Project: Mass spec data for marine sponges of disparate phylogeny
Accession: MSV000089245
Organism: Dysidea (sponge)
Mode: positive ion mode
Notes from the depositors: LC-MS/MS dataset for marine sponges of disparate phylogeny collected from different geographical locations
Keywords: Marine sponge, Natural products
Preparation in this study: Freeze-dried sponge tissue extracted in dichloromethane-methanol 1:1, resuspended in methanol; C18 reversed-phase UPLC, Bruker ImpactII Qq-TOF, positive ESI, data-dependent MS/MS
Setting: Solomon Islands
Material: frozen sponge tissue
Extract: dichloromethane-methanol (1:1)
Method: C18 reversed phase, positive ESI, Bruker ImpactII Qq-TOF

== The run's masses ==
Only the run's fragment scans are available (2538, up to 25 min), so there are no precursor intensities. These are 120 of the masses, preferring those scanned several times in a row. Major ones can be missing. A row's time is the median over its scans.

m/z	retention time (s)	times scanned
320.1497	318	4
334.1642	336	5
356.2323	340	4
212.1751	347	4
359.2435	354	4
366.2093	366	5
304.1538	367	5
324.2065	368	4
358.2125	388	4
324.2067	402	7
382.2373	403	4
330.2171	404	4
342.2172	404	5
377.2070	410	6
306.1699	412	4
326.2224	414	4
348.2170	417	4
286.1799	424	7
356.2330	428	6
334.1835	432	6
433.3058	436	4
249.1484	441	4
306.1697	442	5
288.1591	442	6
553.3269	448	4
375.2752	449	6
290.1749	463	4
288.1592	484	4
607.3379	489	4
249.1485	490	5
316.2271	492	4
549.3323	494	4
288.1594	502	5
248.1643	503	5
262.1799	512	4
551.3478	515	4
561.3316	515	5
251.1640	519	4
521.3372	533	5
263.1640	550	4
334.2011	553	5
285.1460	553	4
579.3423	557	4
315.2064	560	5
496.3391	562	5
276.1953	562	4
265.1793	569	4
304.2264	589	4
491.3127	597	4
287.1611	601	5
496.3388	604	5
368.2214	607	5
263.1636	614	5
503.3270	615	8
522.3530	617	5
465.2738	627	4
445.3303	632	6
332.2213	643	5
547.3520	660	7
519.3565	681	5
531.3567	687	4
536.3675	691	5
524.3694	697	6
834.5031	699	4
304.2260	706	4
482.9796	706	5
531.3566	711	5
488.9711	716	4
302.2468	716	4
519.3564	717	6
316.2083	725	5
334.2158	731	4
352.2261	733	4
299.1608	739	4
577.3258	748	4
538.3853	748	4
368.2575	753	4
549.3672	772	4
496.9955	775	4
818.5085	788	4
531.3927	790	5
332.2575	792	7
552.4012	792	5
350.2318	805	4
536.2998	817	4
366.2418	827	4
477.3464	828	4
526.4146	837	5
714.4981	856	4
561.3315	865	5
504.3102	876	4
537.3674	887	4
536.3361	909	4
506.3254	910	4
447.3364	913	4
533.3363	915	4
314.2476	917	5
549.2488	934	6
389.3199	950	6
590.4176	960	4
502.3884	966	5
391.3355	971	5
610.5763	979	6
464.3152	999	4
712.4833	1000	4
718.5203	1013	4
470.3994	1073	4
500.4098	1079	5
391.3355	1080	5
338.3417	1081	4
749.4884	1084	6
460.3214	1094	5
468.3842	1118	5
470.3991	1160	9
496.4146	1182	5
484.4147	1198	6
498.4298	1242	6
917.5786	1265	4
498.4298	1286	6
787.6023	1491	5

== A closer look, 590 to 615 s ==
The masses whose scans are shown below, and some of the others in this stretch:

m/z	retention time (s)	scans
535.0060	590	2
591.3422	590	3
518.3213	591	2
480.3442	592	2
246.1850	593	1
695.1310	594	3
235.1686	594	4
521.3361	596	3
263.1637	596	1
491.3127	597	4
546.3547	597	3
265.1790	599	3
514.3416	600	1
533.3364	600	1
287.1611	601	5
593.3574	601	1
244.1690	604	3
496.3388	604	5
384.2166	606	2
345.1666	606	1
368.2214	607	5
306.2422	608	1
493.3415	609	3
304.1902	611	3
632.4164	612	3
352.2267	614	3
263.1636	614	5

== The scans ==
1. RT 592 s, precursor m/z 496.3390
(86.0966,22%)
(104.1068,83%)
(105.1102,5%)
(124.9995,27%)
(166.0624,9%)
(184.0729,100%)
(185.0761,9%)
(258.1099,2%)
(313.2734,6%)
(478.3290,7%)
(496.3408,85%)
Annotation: Fragments are those of a lysophosphatidylcholine. Mass fits LPC 16:0, C24H50NO7P, as [M+H]+. Branching and the place of the chain on the backbone are not determined.
Assigned peaks: 86.0966: C5H12N+; 104.1068: C5H14NO+; 124.9995: C2H6O4P+; 166.0624: C5H13NO3P+; 184.0729: C5H15NO4P+; 313.2734: C19H37O3+; 478.3290: C24H49NO6P+ loss of H2O; 496.3408: C24H51NO7P+ precursor

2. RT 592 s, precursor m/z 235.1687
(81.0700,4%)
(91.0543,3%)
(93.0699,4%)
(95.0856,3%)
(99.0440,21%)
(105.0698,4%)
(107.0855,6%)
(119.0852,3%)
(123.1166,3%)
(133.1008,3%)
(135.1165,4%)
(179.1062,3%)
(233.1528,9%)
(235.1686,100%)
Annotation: Ion C15H23O2+, likely [M+H]+ of C15H22O2; structure open.
Assigned peaks: 81.0700: C6H9+; 91.0543: C7H7+; 93.0699: C7H9+; 95.0856: C7H11+; 99.0440: C5H7O2+; 105.0698: C8H9+; 107.0855: C8H11+; 119.0852: C9H11+; 123.1166: C9H15+; 133.1008: C10H13+; 179.1062: C11H15O2+ loss of C4H8; 235.1686: C15H23O2+ precursor

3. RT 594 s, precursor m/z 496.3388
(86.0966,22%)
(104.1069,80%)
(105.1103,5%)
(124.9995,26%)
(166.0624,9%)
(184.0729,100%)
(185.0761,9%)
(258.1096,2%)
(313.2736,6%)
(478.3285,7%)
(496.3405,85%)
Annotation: Level 3: LPC 16:0 | C24H50NO7P | [M+H]+.
Assigned peaks: 86.0966: C5H12N+; 104.1069: C5H14NO+; 124.9995: C2H6O4P+; 166.0624: C5H13NO3P+; 184.0729: C5H15NO4P+; 313.2736: C19H37O3+; 478.3285: C24H49NO6P+ loss of H2O; 496.3405: C24H51NO7P+ precursor

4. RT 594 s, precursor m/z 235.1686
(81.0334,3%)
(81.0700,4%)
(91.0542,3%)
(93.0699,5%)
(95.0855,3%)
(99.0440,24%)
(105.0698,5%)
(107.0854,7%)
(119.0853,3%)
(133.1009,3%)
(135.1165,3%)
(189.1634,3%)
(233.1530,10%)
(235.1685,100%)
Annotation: Ion C15H23O2+, likely [M+H]+ of C15H22O2; structure open.
Assigned peaks: 81.0334: C5H5O+; 81.0700: C6H9+; 91.0542: C7H7+; 93.0699: C7H9+; 95.0855: C7H11+; 99.0440: C5H7O2+; 105.0698: C8H9+; 107.0854: C8H11+; 119.0853: C9H11+; 133.1009: C10H13+; 189.1634: C14H21+ loss of CH2O2; 235.1685: C15H23O2+ precursor

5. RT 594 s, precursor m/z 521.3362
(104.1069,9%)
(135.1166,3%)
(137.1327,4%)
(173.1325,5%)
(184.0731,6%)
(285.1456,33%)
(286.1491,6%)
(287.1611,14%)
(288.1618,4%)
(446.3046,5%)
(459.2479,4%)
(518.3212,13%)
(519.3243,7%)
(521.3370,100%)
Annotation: Mass differences fit C2H5NO2 to 446.3046. Low-mass fragments fit 173.1325 C13H17+, 137.1327 C10H17+, 104.1069 C5H14NO+. Commonly read as 104.1069 (choline), though other structures fit.

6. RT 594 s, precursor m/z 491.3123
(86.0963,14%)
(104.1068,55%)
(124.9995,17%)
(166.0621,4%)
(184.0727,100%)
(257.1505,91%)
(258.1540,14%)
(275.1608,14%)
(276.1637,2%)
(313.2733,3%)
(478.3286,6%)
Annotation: Low-mass fragments fit 104.1068 C5H14NO+, 86.0963 C5H12N+. Commonly read as 104.1068 (choline), though other structures fit.

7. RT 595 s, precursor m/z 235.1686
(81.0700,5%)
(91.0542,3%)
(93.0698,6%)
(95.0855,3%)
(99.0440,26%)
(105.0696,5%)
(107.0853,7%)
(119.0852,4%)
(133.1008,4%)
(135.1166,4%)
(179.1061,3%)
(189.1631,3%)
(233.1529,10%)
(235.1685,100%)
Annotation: Ion C15H23O2+, likely [M+H]+ of C15H22O2; structure open.
Assigned peaks: 81.0700: C6H9+; 91.0542: C7H7+; 93.0698: C7H9+; 95.0855: C7H11+; 99.0440: C5H7O2+; 105.0696: C8H9+; 107.0853: C8H11+; 119.0852: C9H11+; 133.1008: C10H13+; 179.1061: C11H15O2+ loss of C4H8; 189.1631: C14H21+ loss of CH2O2; 235.1685: C15H23O2+ precursor

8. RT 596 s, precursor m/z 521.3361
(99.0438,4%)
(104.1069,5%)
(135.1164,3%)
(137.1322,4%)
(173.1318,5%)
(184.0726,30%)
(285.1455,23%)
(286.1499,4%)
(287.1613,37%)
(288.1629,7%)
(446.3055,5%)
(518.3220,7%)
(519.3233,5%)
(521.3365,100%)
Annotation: Mass differences fit C2H5NO2 to 446.3055. Low-mass fragments fit 173.1318 C13H17+, 137.1322 C10H17+, 104.1069 C5H14NO+, 99.0438 C5H7O2+.

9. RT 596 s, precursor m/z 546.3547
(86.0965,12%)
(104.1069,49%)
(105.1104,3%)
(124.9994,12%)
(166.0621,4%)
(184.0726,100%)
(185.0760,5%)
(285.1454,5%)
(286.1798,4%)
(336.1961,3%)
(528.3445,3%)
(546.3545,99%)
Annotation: Lipid: LPC 20:3 (C28H52NO7P, [M+H]+). The chain is known only by its carbons and double bonds.
Assigned peaks: 86.0965: C5H12N+; 104.1069: C5H14NO+; 124.9994: C2H6O4P+; 166.0621: C5H13NO3P+; 184.0726: C5H15NO4P+; 285.1454: C11H26O6P+

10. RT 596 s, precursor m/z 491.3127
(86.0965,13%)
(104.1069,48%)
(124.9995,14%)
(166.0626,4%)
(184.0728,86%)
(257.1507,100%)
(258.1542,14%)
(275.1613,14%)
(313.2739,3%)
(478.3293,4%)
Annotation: Low-mass fragments fit 104.1069 C5H14NO+, 86.0965 C5H12N+. Commonly read as 104.1069 (choline), though other structures fit.

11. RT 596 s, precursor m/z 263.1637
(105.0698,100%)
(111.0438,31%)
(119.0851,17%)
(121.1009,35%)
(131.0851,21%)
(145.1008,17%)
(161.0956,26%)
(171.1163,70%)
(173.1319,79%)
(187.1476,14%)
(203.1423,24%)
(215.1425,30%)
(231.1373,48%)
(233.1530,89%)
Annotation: Composition C16H23O3+; not identified further.
Assigned peaks: 105.0698: C8H9+; 111.0438: C6H7O2+; 119.0851: C9H11+; 131.0851: C10H11+; 145.1008: C11H13+; 161.0956: C11H13O+; 171.1163: C13H15+ loss of C3H8O3; 173.1319: C13H17+ loss of C3H6O3; 187.1476: C14H19+ loss of C2H4O3; 203.1423: C14H19O+ loss of C2H4O2; 215.1425: C15H19O+ loss of CH4O2; 231.1373: C15H19O2+ loss of CH4O; 233.1530: C15H21O2+ loss of CH2O

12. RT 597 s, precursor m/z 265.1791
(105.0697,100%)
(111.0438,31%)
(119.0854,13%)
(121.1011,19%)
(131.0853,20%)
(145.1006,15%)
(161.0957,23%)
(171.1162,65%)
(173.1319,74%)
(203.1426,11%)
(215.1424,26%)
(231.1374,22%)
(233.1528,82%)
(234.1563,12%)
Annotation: Composition C16H25O3+; not identified further.
Assigned peaks: 105.0697: C8H9+; 111.0438: C6H7O2+; 119.0854: C9H11+; 131.0853: C10H11+; 145.1006: C11H13+; 161.0957: C11H13O+; 171.1162: C13H15+; 173.1319: C13H17+ loss of C3H8O3; 203.1426: C14H19O+ loss of C2H6O2; 215.1424: C15H19O+; 231.1374: C15H19O2+; 233.1528: C15H21O2+ loss of CH4O

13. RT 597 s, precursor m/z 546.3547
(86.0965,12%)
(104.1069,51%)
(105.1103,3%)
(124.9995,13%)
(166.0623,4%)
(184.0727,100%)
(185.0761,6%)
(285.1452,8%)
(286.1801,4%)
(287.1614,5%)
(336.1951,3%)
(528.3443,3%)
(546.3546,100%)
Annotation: Fragments are those of a lysophosphatidylcholine. Mass fits LPC 20:3, C28H52NO7P, as [M+H]+. The chain is known only by its carbons and double bonds.
Assigned peaks: 86.0965: C5H12N+; 104.1069: C5H14NO+; 124.9995: C2H6O4P+; 166.0623: C5H13NO3P+; 184.0727: C5H15NO4P+; 285.1452: C11H26O6P+; 286.1801: C18H24NO2+; 287.1614: C11H28O6P+; 546.3546: C28H53NO7P+ precursor

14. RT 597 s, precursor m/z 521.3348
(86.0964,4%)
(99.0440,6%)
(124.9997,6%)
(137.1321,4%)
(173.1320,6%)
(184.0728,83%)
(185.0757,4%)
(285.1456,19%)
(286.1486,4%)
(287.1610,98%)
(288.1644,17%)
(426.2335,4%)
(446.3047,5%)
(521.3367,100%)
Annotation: Low-mass fragments fit 173.1320 C13H17+, 99.0440 C5H7O2+.

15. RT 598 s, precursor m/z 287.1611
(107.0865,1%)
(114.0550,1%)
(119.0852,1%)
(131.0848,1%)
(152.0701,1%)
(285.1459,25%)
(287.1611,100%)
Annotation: Ion C16H24NaO3+, likely [M+Na]+ of C16H24O3; structure open.

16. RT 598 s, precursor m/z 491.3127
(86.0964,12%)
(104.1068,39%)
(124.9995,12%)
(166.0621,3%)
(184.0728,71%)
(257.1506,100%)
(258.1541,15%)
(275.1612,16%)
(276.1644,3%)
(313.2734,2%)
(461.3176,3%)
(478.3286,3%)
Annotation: Low-mass fragments fit 104.1068 C5H14NO+, 86.0964 C5H12N+. Commonly read as 104.1068 (choline), though other structures fit.

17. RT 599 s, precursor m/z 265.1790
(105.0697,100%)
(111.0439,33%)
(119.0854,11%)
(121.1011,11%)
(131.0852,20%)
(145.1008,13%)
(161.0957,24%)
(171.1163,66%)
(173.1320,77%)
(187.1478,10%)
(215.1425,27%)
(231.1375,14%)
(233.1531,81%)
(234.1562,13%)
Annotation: Comes out with scan 15, and the two masses fit one molecule, C16H24O3, as [M+Na]+ there and [M+H]+ here. So this ion is probably C16H25O3+.
Assigned peaks: 105.0697: C8H9+; 111.0439: C6H7O2+; 119.0854: C9H11+; 131.0852: C10H11+; 145.1008: C11H13+; 161.0957: C11H13O+; 171.1163: C13H15+; 173.1320: C13H17+ loss of C3H8O3; 187.1478: C14H19+ loss of C2H6O3; 215.1425: C15H19O+; 231.1375: C15H19O2+; 233.1531: C15H21O2+ loss of CH4O

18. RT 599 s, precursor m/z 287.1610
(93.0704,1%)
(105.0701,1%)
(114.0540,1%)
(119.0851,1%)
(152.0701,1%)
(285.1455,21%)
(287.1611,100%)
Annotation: Ion C16H24NaO3+, likely [M+Na]+ of C16H24O3; structure open.

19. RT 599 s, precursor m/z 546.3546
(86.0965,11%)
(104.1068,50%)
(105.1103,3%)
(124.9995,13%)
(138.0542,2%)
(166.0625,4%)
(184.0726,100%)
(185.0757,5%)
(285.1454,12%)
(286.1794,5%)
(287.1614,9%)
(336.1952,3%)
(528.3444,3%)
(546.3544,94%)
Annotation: lysophosphatidylcholine; LPC 20:3; C28H52NO7P; [M+H]+.
Assigned peaks: 86.0965: C5H12N+; 104.1068: C5H14NO+; 124.9995: C2H6O4P+; 184.0726: C5H15NO4P+; 285.1454: C11H26O6P+; 286.1794: C18H24NO2+; 287.1614: C11H28O6P+; 546.3544: C28H53NO7P+ precursor

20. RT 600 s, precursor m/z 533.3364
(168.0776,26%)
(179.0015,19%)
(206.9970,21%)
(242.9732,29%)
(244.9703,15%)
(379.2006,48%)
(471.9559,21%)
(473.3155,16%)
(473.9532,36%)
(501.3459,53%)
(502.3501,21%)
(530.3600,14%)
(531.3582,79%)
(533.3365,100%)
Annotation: Mass differences fit C2H4O2 to 473.3155.

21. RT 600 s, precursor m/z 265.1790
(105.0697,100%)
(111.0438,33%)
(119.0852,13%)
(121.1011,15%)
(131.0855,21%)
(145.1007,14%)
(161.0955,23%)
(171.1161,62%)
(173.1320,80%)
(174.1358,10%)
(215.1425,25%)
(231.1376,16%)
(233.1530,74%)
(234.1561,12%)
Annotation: Appears at about the same time as scan 15, and together they fit one molecule, C16H24O3, as [M+Na]+ there and [M+H]+ here. That would make the ion C16H25O3+.
Assigned peaks: 105.0697: C8H9+; 111.0438: C6H7O2+; 119.0852: C9H11+; 131.0855: C10H11+; 145.1007: C11H13+; 161.0955: C11H13O+; 171.1161: C13H15+; 173.1320: C13H17+ loss of C3H8O3; 215.1425: C15H19O+; 231.1376: C15H19O2+; 233.1530: C15H21O2+ loss of CH4O

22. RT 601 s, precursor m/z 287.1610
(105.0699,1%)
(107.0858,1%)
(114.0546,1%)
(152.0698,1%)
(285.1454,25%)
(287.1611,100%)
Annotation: Ion C16H24NaO3+, likely [M+Na]+ of C16H24O3; structure open.

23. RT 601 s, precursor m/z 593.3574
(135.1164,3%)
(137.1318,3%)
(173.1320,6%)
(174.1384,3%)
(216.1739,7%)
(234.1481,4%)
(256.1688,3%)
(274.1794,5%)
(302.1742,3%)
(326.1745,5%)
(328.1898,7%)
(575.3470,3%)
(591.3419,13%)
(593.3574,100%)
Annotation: Tentative formulas, best first: C35H49N2O6+, score 0.87. If C35H49N2O6+: assigned product ions: 575.3470 C35H47N2O5+, 328.1898 C20H26NO3+, 326.1745 C20H24NO3+, 302.1742 C18H24NO3+, 274.1794 C17H24NO2+, 256.1688 C17H22NO+, 234.1481 C14H20NO2+, 216.1739 C15H22N+, 173.1320 C13H17+, 137.1318 C10H17+. Mass differences fit H2O to 575.3470.

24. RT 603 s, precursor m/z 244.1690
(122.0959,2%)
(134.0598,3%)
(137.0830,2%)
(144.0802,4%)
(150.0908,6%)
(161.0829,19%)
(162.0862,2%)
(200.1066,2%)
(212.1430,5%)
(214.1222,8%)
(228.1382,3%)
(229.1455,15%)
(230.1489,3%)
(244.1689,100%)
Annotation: Ion C16H22NO+, likely [M+H]+ of C16H21NO; structure open.
Assigned peaks: 122.0959: C8H12N+; 134.0598: C8H8NO+; 137.0830: C8H11NO+•; 144.0802: C10H10N+; 150.0908: C9H12NO+ loss of C7H10; 161.0829: C10H11NO+•; 200.1066: C13H14NO+ loss of C3H8; 212.1430: C15H18N+ loss of CH4O; 214.1222: C14H16NO+ loss of C2H6; 228.1382: C15H18NO+ loss of CH4; 229.1455: C15H19NO+•; 244.1689: C16H22NO+ precursor

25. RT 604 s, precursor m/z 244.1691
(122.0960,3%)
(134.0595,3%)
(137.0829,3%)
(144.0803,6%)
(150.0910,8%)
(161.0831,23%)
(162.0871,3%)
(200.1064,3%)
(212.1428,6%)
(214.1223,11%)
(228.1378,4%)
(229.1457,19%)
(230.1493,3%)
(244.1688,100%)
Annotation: Composition C16H22NO+; not identified further.
Assigned peaks: 122.0960: C8H12N+; 134.0595: C8H8NO+; 137.0829: C8H11NO+•; 144.0803: C10H10N+; 150.0910: C9H12NO+ loss of C7H10; 161.0831: C10H11NO+•; 200.1064: C13H14NO+ loss of C3H8; 212.1428: C15H18N+ loss of CH4O; 214.1223: C14H16NO+ loss of C2H6; 228.1378: C15H18NO+ loss of CH4; 229.1457: C15H19NO+•; 244.1688: C16H22NO+ precursor

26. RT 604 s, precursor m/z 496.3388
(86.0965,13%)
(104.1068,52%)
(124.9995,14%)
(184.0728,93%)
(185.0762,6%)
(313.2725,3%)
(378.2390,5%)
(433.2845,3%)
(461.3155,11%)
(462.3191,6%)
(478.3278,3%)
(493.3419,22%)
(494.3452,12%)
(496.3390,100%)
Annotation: Lipid: LPC 16:0 (C24H50NO7P, [M+H]+). Branching and the place of the chain on the backbone are not determined.
Assigned peaks: 86.0965: C5H12N+; 104.1068: C5H14NO+; 124.9995: C2H6O4P+; 184.0728: C5H15NO4P+; 378.2390: C18H37NO5P+; 496.3390: C24H51NO7P+ precursor

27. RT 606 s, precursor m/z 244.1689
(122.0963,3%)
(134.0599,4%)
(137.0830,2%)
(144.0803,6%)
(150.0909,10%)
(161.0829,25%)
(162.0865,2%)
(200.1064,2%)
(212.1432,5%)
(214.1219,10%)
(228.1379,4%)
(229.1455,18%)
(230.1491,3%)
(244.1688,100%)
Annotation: Composition C16H22NO+; not identified further.
Assigned peaks: 122.0963: C8H12N+; 134.0599: C8H8NO+; 144.0803: C10H10N+; 150.0909: C9H12NO+ loss of C7H10; 161.0829: C10H11NO+•; 200.1064: C13H14NO+ loss of C3H8; 212.1432: C15H18N+ loss of CH4O; 214.1219: C14H16NO+ loss of C2H6; 228.1379: C15H18NO+ loss of CH4; 229.1455: C15H19NO+•; 244.1688: C16H22NO+ precursor

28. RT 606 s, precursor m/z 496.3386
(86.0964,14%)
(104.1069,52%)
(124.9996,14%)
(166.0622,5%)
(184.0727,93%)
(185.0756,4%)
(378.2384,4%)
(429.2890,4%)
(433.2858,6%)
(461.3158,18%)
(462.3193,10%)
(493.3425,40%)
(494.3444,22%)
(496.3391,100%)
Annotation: Level 3: LPC 16:0 | C24H50NO7P | [M+H]+.
Assigned peaks: 86.0964: C5H12N+; 104.1069: C5H14NO+; 124.9996: C2H6O4P+; 166.0622: C5H13NO3P+; 184.0727: C5H15NO4P+; 496.3391: C24H51NO7P+ precursor

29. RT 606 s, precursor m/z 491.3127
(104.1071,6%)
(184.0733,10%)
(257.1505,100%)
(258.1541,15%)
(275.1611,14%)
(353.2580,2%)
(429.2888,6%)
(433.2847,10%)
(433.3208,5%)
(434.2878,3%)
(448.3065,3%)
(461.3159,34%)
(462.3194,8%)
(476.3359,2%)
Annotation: Composition C30H44NaO4+; not identified further. This scan alone may not settle the call.
Assigned peaks: 257.1505: C15H22NaO2+; 275.1611: C15H24NaO3+

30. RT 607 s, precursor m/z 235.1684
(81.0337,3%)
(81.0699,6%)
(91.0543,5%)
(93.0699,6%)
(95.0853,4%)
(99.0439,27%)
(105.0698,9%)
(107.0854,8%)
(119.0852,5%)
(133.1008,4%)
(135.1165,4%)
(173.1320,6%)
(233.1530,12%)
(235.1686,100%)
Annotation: Ion C15H23O2+, likely [M+H]+ of C15H22O2; structure open.
Assigned peaks: 81.0337: C5H5O+; 81.0699: C6H9+; 91.0543: C7H7+; 93.0699: C7H9+; 95.0853: C7H11+; 99.0439: C5H7O2+; 105.0698: C8H9+; 107.0854: C8H11+; 119.0852: C9H11+; 133.1008: C10H13+; 173.1320: C13H17+ loss of C2H6O2; 235.1686: C15H23O2+ precursor

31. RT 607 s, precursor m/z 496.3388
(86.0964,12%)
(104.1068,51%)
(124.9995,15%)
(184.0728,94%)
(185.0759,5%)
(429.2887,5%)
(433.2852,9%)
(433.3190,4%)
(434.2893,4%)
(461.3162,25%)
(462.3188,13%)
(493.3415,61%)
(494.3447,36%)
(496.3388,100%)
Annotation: Level 3: LPC 16:0 | C24H50NO7P | [M+H]+.
Assigned peaks: 86.0964: C5H12N+; 104.1068: C5H14NO+; 124.9995: C2H6O4P+; 184.0728: C5H15NO4P+; 496.3388: C24H51NO7P+ precursor

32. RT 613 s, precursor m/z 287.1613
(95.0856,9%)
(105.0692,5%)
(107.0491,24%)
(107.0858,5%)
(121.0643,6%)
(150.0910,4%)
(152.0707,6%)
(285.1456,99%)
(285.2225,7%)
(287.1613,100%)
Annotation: Ion C16H24NaO3+, likely [M+Na]+ of C16H24O3; structure open.

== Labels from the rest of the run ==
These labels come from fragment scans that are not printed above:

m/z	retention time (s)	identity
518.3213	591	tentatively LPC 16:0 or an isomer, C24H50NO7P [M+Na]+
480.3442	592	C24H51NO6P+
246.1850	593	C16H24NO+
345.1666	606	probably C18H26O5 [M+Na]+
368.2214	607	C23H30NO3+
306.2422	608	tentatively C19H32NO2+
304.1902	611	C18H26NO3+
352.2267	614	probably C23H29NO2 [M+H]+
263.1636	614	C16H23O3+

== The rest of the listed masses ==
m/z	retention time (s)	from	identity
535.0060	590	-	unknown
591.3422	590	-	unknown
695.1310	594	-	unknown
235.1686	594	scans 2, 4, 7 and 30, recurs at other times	probably C15H22O2 [M+H]+ (perhaps background, or a peak's tail)
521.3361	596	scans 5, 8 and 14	unknown
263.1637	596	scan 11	C16H23O3+
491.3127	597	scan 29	probably C30H44NaO4+
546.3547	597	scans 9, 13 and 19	LPC 20:3, C28H52NO7P [M+H]+
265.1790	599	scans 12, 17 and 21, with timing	probably [M+H]+ of the molecule that gives 287.1611 (C16H24O3)
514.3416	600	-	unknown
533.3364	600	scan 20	unknown
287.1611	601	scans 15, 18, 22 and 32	probably C16H24O3 [M+Na]+
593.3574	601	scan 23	unknown
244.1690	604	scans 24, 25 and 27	probably C16H21NO [M+H]+
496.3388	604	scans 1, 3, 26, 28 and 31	LPC 16:0, C24H50NO7P [M+H]+
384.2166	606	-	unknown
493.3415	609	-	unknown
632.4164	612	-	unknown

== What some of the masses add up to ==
- At 601 s, 2 masses probably come from one molecule, C16H24O3: 287.1611 [M+Na]+ and 265.1790 [M+H]+.